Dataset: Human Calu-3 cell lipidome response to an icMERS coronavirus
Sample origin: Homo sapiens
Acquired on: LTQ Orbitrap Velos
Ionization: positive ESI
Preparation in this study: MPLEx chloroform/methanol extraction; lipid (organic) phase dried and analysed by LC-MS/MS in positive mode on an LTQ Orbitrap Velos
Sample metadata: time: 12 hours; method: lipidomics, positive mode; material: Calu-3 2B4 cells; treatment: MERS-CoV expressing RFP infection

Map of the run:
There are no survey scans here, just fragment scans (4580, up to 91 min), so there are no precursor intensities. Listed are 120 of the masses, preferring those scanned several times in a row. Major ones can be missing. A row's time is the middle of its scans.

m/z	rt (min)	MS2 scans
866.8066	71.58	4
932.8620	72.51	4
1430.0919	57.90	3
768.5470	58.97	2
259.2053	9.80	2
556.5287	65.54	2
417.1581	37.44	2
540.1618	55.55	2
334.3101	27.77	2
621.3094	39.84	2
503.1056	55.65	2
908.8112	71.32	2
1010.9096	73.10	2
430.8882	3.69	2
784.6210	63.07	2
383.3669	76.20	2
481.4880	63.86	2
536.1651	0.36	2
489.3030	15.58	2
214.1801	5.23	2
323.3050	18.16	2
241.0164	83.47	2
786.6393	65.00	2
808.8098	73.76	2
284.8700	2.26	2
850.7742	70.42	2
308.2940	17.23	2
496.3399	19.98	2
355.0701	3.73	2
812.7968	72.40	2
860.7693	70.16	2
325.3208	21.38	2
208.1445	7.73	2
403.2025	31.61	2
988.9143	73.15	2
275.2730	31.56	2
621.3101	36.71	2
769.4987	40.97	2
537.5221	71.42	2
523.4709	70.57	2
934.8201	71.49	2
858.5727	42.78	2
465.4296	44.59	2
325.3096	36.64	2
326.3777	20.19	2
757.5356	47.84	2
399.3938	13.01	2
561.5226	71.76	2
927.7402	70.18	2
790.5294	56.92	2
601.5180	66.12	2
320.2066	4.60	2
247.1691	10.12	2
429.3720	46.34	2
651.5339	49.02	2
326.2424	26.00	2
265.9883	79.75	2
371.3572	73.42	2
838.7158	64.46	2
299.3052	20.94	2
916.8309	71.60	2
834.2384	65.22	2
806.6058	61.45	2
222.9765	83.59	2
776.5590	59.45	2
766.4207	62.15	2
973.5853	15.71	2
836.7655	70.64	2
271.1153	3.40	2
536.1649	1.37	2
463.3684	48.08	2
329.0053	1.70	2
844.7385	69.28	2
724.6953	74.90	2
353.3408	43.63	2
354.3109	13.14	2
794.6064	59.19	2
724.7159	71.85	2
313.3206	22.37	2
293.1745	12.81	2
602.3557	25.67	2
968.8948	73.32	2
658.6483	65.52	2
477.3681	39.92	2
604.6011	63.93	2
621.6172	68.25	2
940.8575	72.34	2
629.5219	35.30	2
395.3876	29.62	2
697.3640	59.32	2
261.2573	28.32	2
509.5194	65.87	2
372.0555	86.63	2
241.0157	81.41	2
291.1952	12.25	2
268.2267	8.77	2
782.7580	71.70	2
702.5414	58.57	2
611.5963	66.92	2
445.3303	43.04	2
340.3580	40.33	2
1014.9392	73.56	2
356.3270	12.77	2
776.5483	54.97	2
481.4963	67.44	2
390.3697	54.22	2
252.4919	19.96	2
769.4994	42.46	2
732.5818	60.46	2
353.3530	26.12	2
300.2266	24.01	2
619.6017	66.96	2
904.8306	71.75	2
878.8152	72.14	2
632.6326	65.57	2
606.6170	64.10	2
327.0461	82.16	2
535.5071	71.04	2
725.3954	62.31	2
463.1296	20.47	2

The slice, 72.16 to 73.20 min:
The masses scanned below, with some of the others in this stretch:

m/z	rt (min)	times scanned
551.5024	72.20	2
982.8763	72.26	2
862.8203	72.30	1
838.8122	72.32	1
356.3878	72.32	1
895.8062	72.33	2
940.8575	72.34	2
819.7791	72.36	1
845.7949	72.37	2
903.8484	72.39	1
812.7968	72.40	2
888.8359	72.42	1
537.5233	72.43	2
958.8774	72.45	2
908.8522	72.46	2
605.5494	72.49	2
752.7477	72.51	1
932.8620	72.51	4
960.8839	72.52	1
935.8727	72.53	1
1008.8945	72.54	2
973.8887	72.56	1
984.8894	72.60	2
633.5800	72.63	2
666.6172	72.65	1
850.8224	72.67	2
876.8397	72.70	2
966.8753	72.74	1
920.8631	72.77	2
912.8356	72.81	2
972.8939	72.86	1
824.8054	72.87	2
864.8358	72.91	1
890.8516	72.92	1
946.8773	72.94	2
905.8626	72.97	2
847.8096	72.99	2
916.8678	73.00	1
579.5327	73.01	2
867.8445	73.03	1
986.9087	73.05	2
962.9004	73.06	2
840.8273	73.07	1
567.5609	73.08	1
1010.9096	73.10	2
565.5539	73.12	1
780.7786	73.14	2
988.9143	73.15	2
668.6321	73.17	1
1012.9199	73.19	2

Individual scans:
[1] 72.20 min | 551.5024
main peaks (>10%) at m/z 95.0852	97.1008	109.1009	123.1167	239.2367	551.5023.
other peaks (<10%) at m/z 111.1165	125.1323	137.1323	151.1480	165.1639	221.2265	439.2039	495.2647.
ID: Composition C35H67O4+; not identified further. Confidence 1.00. Likely class: Glycerolipids.
Fragment ions:
- 95.0852 = C7H11+
- 97.1008 = C7H13+
- 109.1009 = C8H13+
- 111.1165 = C8H15+
- 123.1167 = C9H15+
- 125.1323 = C9H17+
- 137.1323 = C10H17+
- 151.1480 = C11H19+
- 165.1639 = C12H21+
- 221.2265 = C16H29+
- 239.2367 = C16H31O+
- 551.5023 = C35H67O4+ (precursor)

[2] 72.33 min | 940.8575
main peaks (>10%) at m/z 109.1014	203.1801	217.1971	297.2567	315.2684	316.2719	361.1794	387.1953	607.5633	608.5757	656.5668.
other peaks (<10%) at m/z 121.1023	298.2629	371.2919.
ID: By mass alone: 109.1014 C8H13+.

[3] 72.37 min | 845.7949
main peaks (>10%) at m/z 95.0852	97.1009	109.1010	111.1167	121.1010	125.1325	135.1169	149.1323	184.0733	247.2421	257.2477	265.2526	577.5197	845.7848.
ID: By mass alone: 149.1323 C11H17+, 135.1169 C10H15+, 125.1325 C9H17+, 121.1010 C9H13+, 111.1167 C8H15+, 109.1010 C8H13+, 97.1009 C7H13+, 95.0852 C7H11+.

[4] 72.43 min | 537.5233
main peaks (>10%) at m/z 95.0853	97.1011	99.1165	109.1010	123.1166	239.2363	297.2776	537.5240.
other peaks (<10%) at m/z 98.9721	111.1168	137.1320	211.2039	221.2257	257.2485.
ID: Ranked ion formulas (unconfirmed): C35H69O3+ 0.78. Top candidate: [M+H]+ of C35H68O3. Under C35H69O3+: fragments: 297.2776 C19H37O2+, 257.2485 C16H33O2+, 239.2363 C16H31O+, 221.2257 C16H29+, 137.1320 C10H17+, 123.1166 C9H15+, 111.1168 C8H15+, 109.1010 C8H13+, 99.1165 C7H15+, 97.1011 C7H13+, 95.0853 C7H11+.

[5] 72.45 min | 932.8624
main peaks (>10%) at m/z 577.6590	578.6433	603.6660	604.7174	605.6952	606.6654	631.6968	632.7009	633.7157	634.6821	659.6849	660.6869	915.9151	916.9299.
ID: Best ion formula, uncertain: C59H114NO6+.

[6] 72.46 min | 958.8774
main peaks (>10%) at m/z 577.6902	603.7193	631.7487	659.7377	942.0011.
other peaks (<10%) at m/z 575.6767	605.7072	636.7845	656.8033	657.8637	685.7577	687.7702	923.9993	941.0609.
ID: Composition C61H116NO6+; not identified further. This scan alone may not settle the call.

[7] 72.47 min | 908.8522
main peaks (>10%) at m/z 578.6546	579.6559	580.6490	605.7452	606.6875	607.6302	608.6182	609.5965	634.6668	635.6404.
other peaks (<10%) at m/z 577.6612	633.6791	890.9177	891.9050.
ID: Best ion formula, uncertain: C57H112NO6+. The selected precursor is its M+2 isotope peak.

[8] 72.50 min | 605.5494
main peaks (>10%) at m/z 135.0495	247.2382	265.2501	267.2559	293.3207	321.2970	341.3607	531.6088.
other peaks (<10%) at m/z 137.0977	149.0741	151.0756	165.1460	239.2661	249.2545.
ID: Best ion formula, uncertain: C39H73O4+.

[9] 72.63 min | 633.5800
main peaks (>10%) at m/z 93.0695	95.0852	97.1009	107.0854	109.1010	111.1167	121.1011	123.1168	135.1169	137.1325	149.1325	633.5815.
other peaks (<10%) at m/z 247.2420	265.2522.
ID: Best ion formula, uncertain: C41H77O4+. Confidence 0.81.
Fragment ions:
- 93.0695 = C7H9+
- 95.0852 = C7H11+
- 97.1009 = C7H13+
- 107.0854 = C8H11+
- 109.1010 = C8H13+
- 111.1167 = C8H15+
- 121.1011 = C9H13+
- 123.1168 = C9H15+
- 135.1169 = C10H15+
- 137.1325 = C10H17+
- 149.1325 = C11H17+
- 247.2420 = C18H31+
- 265.2522 = C18H33O+
- 633.5815 = C41H77O4+ (precursor)

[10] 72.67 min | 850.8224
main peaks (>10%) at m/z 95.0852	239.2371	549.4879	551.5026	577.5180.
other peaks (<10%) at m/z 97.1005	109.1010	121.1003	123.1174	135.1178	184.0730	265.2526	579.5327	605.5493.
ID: Best ion formula, uncertain: C54H108NO5+. This scan alone may not settle the call. Much of the strong signal is not assigned to this ion.

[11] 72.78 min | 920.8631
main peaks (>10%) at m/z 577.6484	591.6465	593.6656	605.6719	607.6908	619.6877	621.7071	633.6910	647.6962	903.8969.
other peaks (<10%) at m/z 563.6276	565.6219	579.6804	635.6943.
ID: Best ion formula, uncertain: C58H114NO6+.

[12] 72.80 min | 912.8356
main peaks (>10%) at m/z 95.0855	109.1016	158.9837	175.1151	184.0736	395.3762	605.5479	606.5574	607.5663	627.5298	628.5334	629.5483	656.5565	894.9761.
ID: By mass alone: 109.1016 C8H13+, 95.0855 C7H11+.

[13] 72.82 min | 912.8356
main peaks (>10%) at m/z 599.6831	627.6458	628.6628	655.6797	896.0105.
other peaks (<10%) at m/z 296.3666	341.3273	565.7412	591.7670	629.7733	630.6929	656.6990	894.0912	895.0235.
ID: Best ion formula, uncertain: C57H111NNaO5+. Another ion of the same compound would help confirm this.

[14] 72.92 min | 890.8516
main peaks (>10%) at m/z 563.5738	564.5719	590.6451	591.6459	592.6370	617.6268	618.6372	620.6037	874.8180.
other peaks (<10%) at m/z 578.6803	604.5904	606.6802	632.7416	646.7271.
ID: Best ion formula, uncertain: C57H112NO5+. Confidence 0.80.
Fragment ions:
- 563.5738 = C38H75O2+
- 564.5719 = C37H74NO2+
- 591.6459 = C41H83O+
- 592.6370 = C40H82NO+
- 874.8180 = C56H108NO5+ loss of CH4

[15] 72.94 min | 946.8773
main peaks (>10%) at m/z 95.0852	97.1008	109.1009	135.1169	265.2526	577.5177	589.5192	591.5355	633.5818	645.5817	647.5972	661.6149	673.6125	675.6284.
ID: Composition C60H116NO6+; not identified further. Confidence 0.99.
Fragment ions:
- 95.0852 = C7H11+
- 97.1008 = C7H13+
- 109.1009 = C8H13+
- 135.1169 = C10H15+
- 265.2526 = C18H33O+
- 577.5177 = C37H69O4+
- 589.5192 = C38H69O4+
- 591.5355 = C38H71O4+
- 633.5818 = C41H77O4+
- 645.5817 = C42H77O4+
- 647.5972 = C42H79O4+
- 661.6149 = C43H81O4+
- 673.6125 = C44H81O4+
- 675.6284 = C44H83O4+

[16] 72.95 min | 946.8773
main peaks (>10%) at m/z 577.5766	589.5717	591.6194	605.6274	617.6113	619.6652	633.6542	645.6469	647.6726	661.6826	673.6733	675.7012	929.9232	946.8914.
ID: Best ion formula, uncertain: C60H116NO6+. Confidence 0.80. Likely class: Glycerolipids.
Fragment ions:
- 633.6542 = C43H85O2+
- 647.6726 = C44H87O2+
- 661.6826 = C45H89O2+
- 675.7012 = C46H91O2+

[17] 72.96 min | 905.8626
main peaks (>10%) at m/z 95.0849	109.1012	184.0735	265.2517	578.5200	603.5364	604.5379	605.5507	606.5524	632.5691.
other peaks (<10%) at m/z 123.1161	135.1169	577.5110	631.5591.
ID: By mass alone: 135.1169 C10H15+, 123.1161 C9H15+, 109.1012 C8H13+, 95.0849 C7H11+.

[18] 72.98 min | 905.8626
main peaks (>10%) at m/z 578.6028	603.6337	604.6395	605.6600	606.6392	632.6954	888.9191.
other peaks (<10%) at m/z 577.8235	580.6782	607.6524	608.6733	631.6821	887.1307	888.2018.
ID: Best ion formula, uncertain: C57H113N2O5+. Another ion of the same compound would help confirm this. Confidence 0.58.
Fragment ions:
- 604.6395 = C41H82NO+
- 605.6600 = C42H85O+

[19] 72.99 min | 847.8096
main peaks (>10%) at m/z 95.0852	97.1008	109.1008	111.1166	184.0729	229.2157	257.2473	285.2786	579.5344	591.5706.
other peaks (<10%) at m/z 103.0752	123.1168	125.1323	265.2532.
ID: Best ion formula, uncertain: C55H107O5+.
Fragment ions:
- 95.0852 = C7H11+
- 97.1008 = C7H13+
- 103.0752 = C5H11O2+
- 109.1008 = C8H13+
- 111.1166 = C8H15+
- 123.1168 = C9H15+
- 125.1323 = C9H17+
- 229.2157 = C14H29O2+
- 257.2473 = C16H33O2+
- 265.2532 = C18H33O+
- 285.2786 = C18H37O2+
- 579.5344 = C37H71O4+
- 591.5706 = C39H75O3+

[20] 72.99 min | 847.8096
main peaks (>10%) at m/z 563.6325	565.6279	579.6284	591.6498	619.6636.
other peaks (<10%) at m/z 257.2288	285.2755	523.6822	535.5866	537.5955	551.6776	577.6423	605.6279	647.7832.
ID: Best ion formula, uncertain: C55H107O5+. This scan alone may not settle the call. Much of the strong signal is not assigned to this ion.

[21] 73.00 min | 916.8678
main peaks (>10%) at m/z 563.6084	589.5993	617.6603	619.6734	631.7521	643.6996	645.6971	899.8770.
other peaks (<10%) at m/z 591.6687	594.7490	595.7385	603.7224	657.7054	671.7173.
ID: Best ion formula, uncertain: C59H114NO5+.

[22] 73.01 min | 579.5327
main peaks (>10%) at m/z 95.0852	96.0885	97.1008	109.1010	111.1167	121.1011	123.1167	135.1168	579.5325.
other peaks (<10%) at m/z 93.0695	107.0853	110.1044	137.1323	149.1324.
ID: Best ion formula, uncertain: C37H71O4+.
Fragment ions:
- 93.0695 = C7H9+
- 95.0852 = C7H11+
- 97.1008 = C7H13+
- 107.0853 = C8H11+
- 109.1010 = C8H13+
- 111.1167 = C8H15+
- 121.1011 = C9H13+
- 123.1167 = C9H15+
- 135.1168 = C10H15+
- 137.1323 = C10H17+
- 149.1324 = C11H17+
- 579.5325 = C37H71O4+ (precursor)

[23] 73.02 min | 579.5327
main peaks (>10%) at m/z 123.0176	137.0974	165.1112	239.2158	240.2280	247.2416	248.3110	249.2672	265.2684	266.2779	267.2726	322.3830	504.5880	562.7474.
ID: Composition C37H71O4+; not identified further. This scan alone may not settle the call.

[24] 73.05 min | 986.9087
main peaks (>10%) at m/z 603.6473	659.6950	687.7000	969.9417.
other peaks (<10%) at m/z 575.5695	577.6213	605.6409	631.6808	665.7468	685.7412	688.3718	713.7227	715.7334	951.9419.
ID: C63H120NO6+; most likely C63H116O6 as [M+NH4]+. No structure assigned. Confidence 0.83. Likely class: Glycerolipids.
Fragment ions:
- 687.7000 = C47H91O2+

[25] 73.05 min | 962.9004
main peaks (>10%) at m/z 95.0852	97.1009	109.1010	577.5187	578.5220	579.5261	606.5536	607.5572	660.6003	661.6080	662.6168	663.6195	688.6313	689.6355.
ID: Best ion formula, uncertain: C61H118NO6+. The selected precursor is its M+2 isotope peak.

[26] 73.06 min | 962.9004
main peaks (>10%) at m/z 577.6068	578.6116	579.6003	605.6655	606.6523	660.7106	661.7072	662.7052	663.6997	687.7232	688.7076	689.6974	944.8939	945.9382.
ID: Best ion formula, uncertain: C61H118NO6+. The selected precursor is its M+2 isotope peak.

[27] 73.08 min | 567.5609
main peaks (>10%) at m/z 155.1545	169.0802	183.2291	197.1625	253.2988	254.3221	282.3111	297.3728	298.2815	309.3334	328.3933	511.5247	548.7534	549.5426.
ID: Best ion formula, uncertain: C39H71N2+. This scan alone may not settle the call.

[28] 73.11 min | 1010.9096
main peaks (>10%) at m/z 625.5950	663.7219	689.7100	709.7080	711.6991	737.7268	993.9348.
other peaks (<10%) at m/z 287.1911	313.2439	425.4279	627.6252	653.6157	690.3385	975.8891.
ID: Composition C65H120NO6+; not identified further. This scan alone may not settle the call.

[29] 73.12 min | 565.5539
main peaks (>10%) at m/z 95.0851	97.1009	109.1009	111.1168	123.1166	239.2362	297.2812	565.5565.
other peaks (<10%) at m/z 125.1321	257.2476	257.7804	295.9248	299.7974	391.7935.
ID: Ranked ion formulas (unconfirmed): C37H73O3+ 0.75. Top candidate: [M+H]+ of C37H72O3. Under C37H73O3+: assigned product ions: 257.2476 C16H33O2+, 239.2362 C16H31O+, 125.1321 C9H17+, 123.1166 C9H15+, 111.1168 C8H15+, 109.1009 C8H13+, 97.1009 C7H13+, 95.0851 C7H11+.

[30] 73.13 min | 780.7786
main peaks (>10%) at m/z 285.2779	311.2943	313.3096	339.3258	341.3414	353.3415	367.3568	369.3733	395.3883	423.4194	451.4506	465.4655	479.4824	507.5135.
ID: Best ion formula, uncertain: C50H102NO4+.
Fragment ions:
- 285.2779 = C18H37O2+
- 311.2943 = C20H39O2+
- 313.3096 = C20H41O2+
- 339.3258 = C22H43O2+
- 341.3414 = C22H45O2+
- 353.3415 = C23H45O2+
- 367.3568 = C24H47O2+
- 369.3733 = C24H49O2+
- 395.3883 = C26H51O2+
- 423.4194 = C28H55O2+
- 451.4506 = C30H59O2+
- 465.4655 = C31H61O2+
- 479.4824 = C32H63O2+
- 507.5135 = C34H67O2+

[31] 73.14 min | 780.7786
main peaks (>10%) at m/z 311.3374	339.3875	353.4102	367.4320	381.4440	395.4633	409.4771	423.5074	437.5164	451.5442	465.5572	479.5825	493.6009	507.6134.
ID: Best ion formula, uncertain: C50H102NO4+. This scan alone may not settle the call.

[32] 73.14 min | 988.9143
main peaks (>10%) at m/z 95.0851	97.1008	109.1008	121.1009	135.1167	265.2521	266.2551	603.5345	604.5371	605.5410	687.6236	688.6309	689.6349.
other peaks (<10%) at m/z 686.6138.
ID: Best ion formula, uncertain: C63H120NO6+. The selected precursor is its M+2 isotope peak.

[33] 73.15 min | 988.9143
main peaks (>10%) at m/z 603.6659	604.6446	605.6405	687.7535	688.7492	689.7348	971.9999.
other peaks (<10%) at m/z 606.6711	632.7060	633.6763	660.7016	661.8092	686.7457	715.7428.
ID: Best ion formula, uncertain: C63H120NO6+. The selected precursor is its M+2 isotope peak.

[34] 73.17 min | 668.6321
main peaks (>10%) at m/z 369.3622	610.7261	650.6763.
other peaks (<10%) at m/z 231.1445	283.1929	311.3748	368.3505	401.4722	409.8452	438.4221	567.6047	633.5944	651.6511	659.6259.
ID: Composition C45H82NO2+; not identified further. This scan alone may not settle the call.

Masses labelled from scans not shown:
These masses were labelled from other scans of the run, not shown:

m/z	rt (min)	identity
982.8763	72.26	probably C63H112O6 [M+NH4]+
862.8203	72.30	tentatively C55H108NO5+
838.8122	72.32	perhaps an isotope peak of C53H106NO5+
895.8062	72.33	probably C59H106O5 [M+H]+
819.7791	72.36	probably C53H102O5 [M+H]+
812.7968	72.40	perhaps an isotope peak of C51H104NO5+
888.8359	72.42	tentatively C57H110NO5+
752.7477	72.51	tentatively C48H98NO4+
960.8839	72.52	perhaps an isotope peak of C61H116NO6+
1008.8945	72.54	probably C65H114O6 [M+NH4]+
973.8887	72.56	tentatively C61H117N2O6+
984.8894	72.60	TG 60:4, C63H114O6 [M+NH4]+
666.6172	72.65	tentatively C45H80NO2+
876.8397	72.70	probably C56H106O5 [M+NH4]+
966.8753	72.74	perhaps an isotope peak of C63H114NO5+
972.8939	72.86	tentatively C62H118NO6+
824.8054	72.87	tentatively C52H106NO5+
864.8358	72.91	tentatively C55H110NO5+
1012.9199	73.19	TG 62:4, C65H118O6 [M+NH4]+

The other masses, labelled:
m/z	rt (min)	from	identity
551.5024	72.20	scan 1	C35H67O4+
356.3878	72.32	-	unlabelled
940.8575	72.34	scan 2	unlabelled
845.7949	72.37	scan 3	unlabelled
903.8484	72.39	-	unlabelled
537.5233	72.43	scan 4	unlabelled
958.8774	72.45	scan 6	probably C61H116NO6+
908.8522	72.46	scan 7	perhaps an isotope peak of C57H112NO6+
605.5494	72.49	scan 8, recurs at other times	tentatively C39H73O4+ (perhaps background, or a peak's tail)
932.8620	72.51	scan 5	tentatively C59H114NO6+
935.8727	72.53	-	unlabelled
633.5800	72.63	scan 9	tentatively C41H77O4+
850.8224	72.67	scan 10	tentatively C54H108NO5+ (the spectrum may be mixed)
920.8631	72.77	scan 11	tentatively C58H114NO6+
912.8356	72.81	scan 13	tentatively C57H111NNaO5+
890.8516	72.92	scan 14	tentatively C57H112NO5+
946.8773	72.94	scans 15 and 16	C60H116NO6+
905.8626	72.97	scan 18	tentatively C57H113N2O5+
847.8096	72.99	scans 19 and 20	tentatively C55H107O5+
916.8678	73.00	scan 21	tentatively C59H114NO5+
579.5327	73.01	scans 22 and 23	tentatively C37H71O4+
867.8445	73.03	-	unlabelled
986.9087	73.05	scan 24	probably C63H116O6 [M+NH4]+
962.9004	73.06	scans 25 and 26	perhaps an isotope peak of C61H118NO6+
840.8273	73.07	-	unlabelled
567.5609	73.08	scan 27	tentatively C39H71N2+
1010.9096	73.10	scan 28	probably C65H120NO6+
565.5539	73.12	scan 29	unlabelled
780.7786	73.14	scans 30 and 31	tentatively C50H102NO4+
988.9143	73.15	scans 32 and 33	perhaps an isotope peak of C63H120NO6+
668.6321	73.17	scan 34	probably C45H82NO2+